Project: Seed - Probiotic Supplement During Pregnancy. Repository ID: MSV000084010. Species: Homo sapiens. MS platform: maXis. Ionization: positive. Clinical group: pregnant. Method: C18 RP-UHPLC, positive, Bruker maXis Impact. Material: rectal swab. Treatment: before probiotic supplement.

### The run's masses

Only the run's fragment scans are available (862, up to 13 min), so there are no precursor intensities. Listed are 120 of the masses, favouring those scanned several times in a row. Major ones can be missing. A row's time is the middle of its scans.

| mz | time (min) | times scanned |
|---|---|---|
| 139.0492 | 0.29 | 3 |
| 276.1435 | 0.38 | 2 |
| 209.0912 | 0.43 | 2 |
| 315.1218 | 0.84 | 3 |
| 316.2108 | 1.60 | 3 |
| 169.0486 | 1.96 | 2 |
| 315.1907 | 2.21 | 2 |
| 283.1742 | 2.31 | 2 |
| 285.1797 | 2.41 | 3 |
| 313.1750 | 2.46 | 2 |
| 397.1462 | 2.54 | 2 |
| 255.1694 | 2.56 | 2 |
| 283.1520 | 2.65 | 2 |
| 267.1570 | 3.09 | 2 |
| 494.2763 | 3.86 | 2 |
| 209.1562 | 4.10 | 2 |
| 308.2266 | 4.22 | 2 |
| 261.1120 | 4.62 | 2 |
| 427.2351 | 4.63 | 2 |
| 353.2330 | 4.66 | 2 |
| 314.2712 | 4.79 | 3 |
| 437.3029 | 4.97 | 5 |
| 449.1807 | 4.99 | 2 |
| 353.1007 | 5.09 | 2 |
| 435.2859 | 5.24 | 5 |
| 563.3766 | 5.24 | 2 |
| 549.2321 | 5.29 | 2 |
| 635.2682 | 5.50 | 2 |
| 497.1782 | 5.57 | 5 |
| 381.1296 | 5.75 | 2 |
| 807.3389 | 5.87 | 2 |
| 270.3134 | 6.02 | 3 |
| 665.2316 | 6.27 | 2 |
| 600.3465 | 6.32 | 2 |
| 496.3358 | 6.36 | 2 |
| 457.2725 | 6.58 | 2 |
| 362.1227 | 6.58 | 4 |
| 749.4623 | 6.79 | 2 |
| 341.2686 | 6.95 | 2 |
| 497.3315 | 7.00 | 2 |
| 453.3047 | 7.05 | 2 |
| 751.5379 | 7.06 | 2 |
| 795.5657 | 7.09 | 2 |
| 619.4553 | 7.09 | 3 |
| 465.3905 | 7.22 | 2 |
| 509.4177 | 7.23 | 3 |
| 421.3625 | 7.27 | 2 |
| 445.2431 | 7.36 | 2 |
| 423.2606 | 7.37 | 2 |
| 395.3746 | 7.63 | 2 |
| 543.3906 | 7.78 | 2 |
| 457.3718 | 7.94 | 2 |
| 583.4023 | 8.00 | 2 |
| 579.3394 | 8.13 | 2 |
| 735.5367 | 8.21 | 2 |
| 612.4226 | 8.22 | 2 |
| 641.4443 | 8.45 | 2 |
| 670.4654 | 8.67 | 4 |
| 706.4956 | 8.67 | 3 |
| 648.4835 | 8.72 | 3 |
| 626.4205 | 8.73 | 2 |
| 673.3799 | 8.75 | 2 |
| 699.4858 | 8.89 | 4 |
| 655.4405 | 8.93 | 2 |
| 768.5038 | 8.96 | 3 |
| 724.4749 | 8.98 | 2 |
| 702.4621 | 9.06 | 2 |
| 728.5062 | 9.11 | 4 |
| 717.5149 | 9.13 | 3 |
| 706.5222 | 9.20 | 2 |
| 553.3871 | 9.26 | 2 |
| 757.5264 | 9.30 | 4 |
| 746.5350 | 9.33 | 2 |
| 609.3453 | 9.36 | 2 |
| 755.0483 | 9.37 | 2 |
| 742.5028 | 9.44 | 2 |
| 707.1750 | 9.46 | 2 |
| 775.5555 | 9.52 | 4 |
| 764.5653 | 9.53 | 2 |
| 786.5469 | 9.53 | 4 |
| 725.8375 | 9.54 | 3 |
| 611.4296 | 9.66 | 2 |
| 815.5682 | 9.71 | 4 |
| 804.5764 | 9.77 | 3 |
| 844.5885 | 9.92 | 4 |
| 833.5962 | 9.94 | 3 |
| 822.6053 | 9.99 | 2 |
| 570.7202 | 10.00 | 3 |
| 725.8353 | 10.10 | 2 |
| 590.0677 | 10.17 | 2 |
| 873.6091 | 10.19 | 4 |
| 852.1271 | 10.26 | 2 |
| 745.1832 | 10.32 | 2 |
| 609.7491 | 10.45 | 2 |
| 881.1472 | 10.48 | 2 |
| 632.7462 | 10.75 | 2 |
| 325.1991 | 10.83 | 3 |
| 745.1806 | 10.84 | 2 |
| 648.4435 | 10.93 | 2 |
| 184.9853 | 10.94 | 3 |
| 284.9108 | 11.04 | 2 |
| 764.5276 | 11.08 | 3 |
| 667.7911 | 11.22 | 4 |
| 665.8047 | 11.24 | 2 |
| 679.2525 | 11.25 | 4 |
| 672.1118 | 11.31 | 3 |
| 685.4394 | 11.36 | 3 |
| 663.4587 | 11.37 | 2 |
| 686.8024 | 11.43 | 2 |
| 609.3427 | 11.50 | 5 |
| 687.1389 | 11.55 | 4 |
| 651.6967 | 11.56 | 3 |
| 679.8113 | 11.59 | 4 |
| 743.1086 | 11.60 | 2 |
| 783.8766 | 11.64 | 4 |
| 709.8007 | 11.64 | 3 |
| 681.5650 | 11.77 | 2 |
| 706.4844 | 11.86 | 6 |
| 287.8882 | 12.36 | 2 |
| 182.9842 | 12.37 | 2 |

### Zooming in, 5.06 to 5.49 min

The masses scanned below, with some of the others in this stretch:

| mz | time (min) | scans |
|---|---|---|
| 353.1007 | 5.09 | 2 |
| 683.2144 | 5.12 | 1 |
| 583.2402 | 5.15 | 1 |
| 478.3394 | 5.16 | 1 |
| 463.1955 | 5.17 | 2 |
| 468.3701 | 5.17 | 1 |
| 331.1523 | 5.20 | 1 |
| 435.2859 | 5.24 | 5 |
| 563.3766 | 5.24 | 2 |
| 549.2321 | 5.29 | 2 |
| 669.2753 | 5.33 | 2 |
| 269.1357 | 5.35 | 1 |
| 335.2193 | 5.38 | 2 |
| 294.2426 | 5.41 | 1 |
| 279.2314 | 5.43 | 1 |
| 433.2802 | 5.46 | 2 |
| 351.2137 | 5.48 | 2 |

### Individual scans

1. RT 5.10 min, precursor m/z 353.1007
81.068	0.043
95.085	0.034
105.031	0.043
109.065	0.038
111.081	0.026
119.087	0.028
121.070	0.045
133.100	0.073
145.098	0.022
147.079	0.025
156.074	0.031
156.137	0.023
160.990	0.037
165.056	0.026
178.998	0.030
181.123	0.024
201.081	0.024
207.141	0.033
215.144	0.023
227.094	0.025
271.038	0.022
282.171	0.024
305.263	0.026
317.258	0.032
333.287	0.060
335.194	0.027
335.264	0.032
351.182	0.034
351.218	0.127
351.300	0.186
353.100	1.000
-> Ion formula probably C18H18NaO6+. A better scan would help confirm this.

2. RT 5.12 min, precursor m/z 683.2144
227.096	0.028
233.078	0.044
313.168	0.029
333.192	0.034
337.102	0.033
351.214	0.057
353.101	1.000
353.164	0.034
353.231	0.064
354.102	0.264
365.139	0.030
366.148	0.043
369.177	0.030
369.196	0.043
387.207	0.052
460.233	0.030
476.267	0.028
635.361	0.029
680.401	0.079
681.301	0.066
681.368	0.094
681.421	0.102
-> Ranked ion formulas (unconfirmed): C35H41O10P2+, score 0.13.

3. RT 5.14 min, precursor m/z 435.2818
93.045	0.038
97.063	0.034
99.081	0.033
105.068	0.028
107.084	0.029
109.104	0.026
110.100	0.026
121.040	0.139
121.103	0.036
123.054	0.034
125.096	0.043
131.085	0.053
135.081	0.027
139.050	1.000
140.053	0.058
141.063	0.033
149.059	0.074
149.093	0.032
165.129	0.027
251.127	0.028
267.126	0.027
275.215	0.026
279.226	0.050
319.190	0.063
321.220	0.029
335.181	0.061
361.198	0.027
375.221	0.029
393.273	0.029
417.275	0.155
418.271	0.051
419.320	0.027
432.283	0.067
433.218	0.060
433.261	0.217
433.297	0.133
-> By mass alone: 131.085 C10H11+. Ranked ion formulas (unconfirmed): C24H39N2O5+, score 0.15.

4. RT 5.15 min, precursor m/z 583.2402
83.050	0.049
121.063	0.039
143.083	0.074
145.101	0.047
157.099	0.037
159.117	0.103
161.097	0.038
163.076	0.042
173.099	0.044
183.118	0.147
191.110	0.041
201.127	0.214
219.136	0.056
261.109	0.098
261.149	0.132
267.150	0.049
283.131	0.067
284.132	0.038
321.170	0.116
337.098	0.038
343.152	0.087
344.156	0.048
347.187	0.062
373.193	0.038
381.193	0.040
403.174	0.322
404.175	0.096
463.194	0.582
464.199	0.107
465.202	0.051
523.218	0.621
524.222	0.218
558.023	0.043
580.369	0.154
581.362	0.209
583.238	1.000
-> Precursor loses C2H4O2 to 523.218, C6H12O6 to 403.174. By mass alone: 145.101 C11H13+, 83.050 C5H7O+.

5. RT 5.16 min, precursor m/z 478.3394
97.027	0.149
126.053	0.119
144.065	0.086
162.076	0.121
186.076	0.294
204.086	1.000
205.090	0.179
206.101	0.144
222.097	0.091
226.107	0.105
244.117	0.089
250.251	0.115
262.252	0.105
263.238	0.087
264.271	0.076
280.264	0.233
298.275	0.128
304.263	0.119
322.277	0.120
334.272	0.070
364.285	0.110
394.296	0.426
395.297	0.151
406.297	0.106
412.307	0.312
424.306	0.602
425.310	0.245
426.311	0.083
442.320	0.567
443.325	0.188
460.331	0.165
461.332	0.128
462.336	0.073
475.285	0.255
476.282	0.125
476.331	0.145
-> Ion C24H48NO8+, likely [M+H]+ of C24H47NO8; structure open. (p = 0.96).
Annotated peaks:
- 97.027 C5H5O2+
- 126.053 C6H8NO2+
- 144.065 C6H10NO3+
- 162.076 C6H12NO4+
- 186.076 C8H12NO4+
- 204.086 C8H14NO5+
- 206.101 C8H16NO5+
- 222.097 C8H16NO6+
- 226.107 C11H16NO4+
- 244.117 C11H18NO5+
- 250.251 C17H32N+
- 262.252 C18H32N+
- 280.264 C18H34NO+
- 334.272 C21H36NO2+
- 424.306 C24H42NO5+

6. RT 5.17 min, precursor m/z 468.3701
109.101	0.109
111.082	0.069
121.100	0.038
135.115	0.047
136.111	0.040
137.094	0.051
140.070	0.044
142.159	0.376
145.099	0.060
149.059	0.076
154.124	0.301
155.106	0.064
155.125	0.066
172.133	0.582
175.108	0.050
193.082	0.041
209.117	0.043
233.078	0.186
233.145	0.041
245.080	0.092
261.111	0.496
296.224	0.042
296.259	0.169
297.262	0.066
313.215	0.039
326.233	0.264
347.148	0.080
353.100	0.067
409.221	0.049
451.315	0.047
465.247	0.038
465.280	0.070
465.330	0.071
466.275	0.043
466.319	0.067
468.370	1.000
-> By mass alone: 172.133 C9H18NO2+, 142.159 C9H20N+, 136.111 C9H14N+, 121.100 C9H13+, 109.101 C8H13+.

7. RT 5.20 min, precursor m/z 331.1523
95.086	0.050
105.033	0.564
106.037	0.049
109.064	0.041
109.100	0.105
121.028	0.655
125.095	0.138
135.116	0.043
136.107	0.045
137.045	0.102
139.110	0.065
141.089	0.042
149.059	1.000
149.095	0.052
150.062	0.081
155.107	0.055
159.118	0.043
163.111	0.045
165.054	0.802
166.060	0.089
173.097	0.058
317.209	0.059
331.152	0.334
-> Ion formula probably C17H24NaO5+. A better scan would help confirm this. (p = 0.71).
Annotated peaks:
- 95.086 C7H11+
- 105.033 C7H5O+
- 109.064 C7H9O+
- 109.100 C8H13+
- 121.028 C7H5O2+
- 125.095 C8H13O+
- 135.116 C10H15+
- 139.110 C9H15O+
- 141.089 C8H13O2+
- 149.059 C9H9O2+
- 149.095 C10H13O+
- 163.111 C11H15O+
- 165.054 C9H9O3+
- 331.152 precursor

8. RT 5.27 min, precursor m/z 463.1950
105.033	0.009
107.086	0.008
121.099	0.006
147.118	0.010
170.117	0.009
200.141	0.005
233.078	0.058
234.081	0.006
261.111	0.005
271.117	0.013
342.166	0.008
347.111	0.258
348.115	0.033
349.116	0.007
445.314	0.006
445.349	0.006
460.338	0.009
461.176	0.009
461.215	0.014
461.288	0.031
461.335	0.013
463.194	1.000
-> Ion formula probably C22H32NaO9+. A better scan would help confirm this.

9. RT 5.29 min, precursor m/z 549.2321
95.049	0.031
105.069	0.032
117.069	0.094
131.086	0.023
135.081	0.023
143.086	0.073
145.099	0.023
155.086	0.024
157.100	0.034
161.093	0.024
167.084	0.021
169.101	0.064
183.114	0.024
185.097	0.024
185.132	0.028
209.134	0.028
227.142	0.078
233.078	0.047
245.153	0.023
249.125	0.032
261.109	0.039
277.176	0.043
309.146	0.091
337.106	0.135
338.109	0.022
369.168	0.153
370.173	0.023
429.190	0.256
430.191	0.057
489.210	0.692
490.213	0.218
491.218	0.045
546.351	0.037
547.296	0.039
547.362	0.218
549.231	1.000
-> Formula only (level 4): ion C32H32F3N2O3+; adduct uncertain.
Annotated peaks:
- 143.086 C8H12FO+
- 233.078 C11H12F3O2+
- 261.109 C13H16F3O2+
- 489.210 C30H28F3N2O+
- 549.231 precursor

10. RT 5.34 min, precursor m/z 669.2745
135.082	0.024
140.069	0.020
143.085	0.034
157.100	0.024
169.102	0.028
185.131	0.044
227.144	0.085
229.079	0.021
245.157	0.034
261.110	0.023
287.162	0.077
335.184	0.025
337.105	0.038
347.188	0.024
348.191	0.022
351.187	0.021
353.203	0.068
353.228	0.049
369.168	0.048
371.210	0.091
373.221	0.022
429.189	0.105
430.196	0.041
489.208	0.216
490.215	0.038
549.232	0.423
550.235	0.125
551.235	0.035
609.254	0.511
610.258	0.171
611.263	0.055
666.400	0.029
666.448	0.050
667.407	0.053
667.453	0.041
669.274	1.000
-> Ion formula probably C30H46NaO15+. A better scan would help confirm this. (p = 0.66).
Annotated peaks:
- 143.085 C11H11+
- 157.100 C12H13+
- 185.131 C14H17+
- 335.184 C19H27O5+
- 351.187 C21H28NaO3+
- 353.203 C21H30NaO3+
- 369.168 C20H26NaO5+
- 373.221 C19H33O7+
- 429.189 C17H33O12+
- 489.208 C24H34NaO9+
- 549.232 C28H37O11+
- 609.254 C30H41O13+
- 669.274 precursor

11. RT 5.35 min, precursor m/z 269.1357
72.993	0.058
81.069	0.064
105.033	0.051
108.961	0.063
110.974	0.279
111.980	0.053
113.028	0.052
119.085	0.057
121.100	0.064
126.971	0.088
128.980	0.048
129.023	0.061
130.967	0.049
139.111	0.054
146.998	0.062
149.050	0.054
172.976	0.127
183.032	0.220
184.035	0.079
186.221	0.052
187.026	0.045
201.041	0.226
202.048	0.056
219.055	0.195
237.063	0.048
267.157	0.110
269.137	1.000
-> Ion formula probably C14H21O5+. A better scan would help confirm this. Much of the strong signal is not assigned to this ion.

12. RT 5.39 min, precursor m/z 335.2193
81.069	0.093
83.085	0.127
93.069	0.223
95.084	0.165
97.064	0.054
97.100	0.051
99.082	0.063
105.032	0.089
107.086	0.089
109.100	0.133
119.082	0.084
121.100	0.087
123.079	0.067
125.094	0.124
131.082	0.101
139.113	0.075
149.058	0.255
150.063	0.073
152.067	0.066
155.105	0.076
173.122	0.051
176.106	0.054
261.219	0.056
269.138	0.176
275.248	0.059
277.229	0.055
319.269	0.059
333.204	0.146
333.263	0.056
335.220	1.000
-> Ion C20H31O4+, likely [M+H]+ of C20H30O4; structure open. (p = 0.72).
Annotated peaks:
- 81.069 C6H9+
- 83.085 C6H11+
- 93.069 C7H9+
- 95.084 C7H11+
- 97.064 C6H9O+
- 97.100 C7H13+
- 105.032 C7H5O+
- 107.086 C8H11+
- 109.100 C8H13+
- 121.100 C9H13+
- 123.079 C8H11O+
- 125.094 C8H13O+
- 149.058 C9H9O2+
- 155.105 C9H15O2+
- 261.219 C18H29O+
- 335.220 precursor

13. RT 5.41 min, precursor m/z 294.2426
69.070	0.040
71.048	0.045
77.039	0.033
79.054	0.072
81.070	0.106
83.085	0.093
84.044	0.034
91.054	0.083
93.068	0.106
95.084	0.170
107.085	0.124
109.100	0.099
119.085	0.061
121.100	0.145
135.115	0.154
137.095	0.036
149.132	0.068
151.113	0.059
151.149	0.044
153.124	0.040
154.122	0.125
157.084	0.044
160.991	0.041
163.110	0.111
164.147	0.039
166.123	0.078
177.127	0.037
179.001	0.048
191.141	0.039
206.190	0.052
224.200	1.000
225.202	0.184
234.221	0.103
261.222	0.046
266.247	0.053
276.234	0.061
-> Composition C18H32NO2+; not identified further. (p = 0.99).
Annotated peaks:
- 69.070 C5H9+
- 71.048 C4H7O+
- 79.054 C6H7+
- 81.070 C6H9+
- 83.085 C6H11+
- 91.054 C7H7+
- 93.068 C7H9+
- 95.084 C7H11+
- 107.085 C8H11+
- 109.100 C8H13+
- 119.085 C9H11+
- 121.100 C9H13+
- 135.115 C10H15+
- 149.132 C11H17+
- 154.122 C9H16NO+
- 163.110 C11H15O+
- 206.190 C14H24N+
- 224.200 C14H26NO+
- 234.221 C16H28N+
- 266.247 C17H32NO+

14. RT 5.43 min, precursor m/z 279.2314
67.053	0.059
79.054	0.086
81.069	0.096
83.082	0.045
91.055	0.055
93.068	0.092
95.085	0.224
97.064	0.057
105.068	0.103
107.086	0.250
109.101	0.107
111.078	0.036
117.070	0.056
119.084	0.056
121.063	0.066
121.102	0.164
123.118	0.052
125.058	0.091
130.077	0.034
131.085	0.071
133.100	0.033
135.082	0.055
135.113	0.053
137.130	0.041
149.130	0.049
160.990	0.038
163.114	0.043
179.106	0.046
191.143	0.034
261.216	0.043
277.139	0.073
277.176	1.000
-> Ion formula probably C18H31O2+.

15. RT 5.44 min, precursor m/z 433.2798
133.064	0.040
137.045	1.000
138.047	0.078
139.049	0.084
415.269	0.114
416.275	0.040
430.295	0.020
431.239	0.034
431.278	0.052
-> Ion formula probably C23H37N4O4+. (p = 0.61).
Annotated peaks:
- 133.064 C9H9O+
- 137.045 C5H5N4O+
- 415.269 C23H35N4O3+

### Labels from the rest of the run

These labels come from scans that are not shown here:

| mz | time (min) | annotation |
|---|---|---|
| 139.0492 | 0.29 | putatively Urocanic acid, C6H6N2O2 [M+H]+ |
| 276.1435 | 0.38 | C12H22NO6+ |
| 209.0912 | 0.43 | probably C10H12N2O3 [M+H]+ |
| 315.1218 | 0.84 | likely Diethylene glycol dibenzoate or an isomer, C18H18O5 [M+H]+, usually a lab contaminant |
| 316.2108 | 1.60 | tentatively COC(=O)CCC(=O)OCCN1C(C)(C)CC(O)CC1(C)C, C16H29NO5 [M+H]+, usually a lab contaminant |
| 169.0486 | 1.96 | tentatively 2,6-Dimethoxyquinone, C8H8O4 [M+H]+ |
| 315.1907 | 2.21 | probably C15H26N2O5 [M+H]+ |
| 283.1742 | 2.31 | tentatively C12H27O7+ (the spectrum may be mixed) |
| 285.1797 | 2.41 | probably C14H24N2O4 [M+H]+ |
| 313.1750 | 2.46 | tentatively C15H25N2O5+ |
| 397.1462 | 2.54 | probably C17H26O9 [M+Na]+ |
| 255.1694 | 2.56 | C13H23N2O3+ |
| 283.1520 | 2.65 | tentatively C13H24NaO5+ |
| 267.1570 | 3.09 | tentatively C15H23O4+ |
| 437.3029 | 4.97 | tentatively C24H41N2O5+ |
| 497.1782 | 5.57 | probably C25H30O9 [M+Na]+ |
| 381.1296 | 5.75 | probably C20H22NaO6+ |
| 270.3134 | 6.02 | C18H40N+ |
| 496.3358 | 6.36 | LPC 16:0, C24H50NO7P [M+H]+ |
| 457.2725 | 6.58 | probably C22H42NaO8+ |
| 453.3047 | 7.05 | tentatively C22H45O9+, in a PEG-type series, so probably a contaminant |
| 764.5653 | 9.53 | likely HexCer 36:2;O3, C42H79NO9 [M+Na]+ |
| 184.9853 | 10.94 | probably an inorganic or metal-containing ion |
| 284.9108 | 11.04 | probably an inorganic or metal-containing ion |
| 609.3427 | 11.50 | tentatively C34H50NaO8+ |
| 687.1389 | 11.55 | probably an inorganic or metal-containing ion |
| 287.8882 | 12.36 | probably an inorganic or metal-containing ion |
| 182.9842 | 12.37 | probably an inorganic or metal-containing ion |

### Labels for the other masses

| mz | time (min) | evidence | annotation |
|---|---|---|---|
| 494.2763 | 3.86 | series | likely an ethoxylated polymer, one of a series with steps of C2H4O |
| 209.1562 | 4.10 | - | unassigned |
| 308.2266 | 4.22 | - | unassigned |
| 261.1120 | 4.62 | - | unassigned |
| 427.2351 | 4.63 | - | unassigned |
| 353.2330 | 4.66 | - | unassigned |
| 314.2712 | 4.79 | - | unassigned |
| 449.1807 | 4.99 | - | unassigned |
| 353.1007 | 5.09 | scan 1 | tentatively C18H18NaO6+ |
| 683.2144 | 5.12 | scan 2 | unassigned |
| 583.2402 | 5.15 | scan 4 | unassigned |
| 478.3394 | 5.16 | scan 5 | probably C24H47NO8 [M+H]+ |
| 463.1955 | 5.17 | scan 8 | tentatively C22H32NaO9+ |
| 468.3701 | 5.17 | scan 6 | unassigned |
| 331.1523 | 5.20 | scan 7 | tentatively C17H24NaO5+ |
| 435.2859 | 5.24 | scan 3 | unassigned |
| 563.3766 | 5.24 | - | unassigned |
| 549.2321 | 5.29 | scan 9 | C32H32F3N2O3+ |
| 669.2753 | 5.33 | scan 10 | tentatively C30H46NaO15+ |
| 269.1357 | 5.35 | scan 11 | tentatively C14H21O5+ (the spectrum may be mixed) |
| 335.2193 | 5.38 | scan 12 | probably C20H30O4 [M+H]+ |
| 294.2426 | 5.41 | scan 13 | C18H32NO2+ |
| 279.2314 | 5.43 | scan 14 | tentatively C18H31O2+ |
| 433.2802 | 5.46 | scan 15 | tentatively C23H37N4O4+ |
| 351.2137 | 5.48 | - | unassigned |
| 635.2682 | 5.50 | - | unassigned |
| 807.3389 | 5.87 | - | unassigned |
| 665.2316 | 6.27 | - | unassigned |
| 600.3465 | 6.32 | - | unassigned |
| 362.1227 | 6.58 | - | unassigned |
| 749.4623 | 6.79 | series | likely an ethoxylated polymer, one of a series with steps of C2H4O |
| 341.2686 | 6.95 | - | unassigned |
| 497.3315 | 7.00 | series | likely an ethoxylated polymer, one of a series with steps of C2H4O |
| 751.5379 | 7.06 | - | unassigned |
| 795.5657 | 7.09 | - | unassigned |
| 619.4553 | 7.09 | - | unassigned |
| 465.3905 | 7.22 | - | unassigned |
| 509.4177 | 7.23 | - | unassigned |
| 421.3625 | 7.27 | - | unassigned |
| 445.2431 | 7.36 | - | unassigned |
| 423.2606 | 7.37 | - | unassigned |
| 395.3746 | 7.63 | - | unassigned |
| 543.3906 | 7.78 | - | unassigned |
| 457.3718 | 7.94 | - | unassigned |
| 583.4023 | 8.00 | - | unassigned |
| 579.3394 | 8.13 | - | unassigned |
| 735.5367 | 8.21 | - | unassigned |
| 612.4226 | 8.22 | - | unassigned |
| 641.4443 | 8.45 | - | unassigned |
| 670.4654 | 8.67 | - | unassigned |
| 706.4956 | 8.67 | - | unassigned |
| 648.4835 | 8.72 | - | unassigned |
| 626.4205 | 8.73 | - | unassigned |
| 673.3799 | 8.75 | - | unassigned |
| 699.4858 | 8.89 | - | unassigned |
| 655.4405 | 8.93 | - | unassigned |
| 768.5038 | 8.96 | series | likely an ethoxylated polymer, one of a series with steps of C2H4O |
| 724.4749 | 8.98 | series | likely an ethoxylated polymer, one of a series with steps of C2H4O |
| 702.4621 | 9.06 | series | likely an ethoxylated polymer, one of a series with steps of C2H4O |
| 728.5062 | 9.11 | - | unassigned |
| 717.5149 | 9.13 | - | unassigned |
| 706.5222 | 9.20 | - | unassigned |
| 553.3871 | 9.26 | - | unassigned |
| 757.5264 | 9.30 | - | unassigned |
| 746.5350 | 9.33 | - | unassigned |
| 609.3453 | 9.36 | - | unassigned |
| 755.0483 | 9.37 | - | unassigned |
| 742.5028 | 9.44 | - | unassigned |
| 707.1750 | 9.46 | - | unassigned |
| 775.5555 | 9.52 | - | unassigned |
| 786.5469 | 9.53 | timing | probably [M+2Na-H]+ of the molecule that gives 764.5653 (likely HexCer 36:2;O3) |
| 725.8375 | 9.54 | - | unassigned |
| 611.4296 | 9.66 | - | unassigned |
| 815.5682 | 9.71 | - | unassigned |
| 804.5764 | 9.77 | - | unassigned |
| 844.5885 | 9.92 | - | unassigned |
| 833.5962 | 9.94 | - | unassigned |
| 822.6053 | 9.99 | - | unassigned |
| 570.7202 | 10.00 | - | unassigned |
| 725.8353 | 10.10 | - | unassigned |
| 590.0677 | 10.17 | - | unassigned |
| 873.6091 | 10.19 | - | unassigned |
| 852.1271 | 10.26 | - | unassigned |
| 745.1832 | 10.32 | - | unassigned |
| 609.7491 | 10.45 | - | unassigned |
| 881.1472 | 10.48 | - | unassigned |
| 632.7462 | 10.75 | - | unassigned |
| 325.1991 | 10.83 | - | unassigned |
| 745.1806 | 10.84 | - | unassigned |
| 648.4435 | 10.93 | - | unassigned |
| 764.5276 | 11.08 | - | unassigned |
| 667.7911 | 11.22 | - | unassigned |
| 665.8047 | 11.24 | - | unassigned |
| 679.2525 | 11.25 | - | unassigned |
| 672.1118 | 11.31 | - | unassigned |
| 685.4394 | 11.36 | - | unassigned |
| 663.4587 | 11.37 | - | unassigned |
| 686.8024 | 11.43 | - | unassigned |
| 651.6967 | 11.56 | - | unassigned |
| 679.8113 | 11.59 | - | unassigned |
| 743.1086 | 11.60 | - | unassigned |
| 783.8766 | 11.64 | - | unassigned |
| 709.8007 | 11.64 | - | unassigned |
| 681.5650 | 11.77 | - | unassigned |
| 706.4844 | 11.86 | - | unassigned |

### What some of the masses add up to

- At 9.53 min, 2 masses probably come from one molecule, likely HexCer 36:2;O3 (C42H79NO9): 764.5653 [M+Na]+ and 786.5469 [M+2Na-H]+.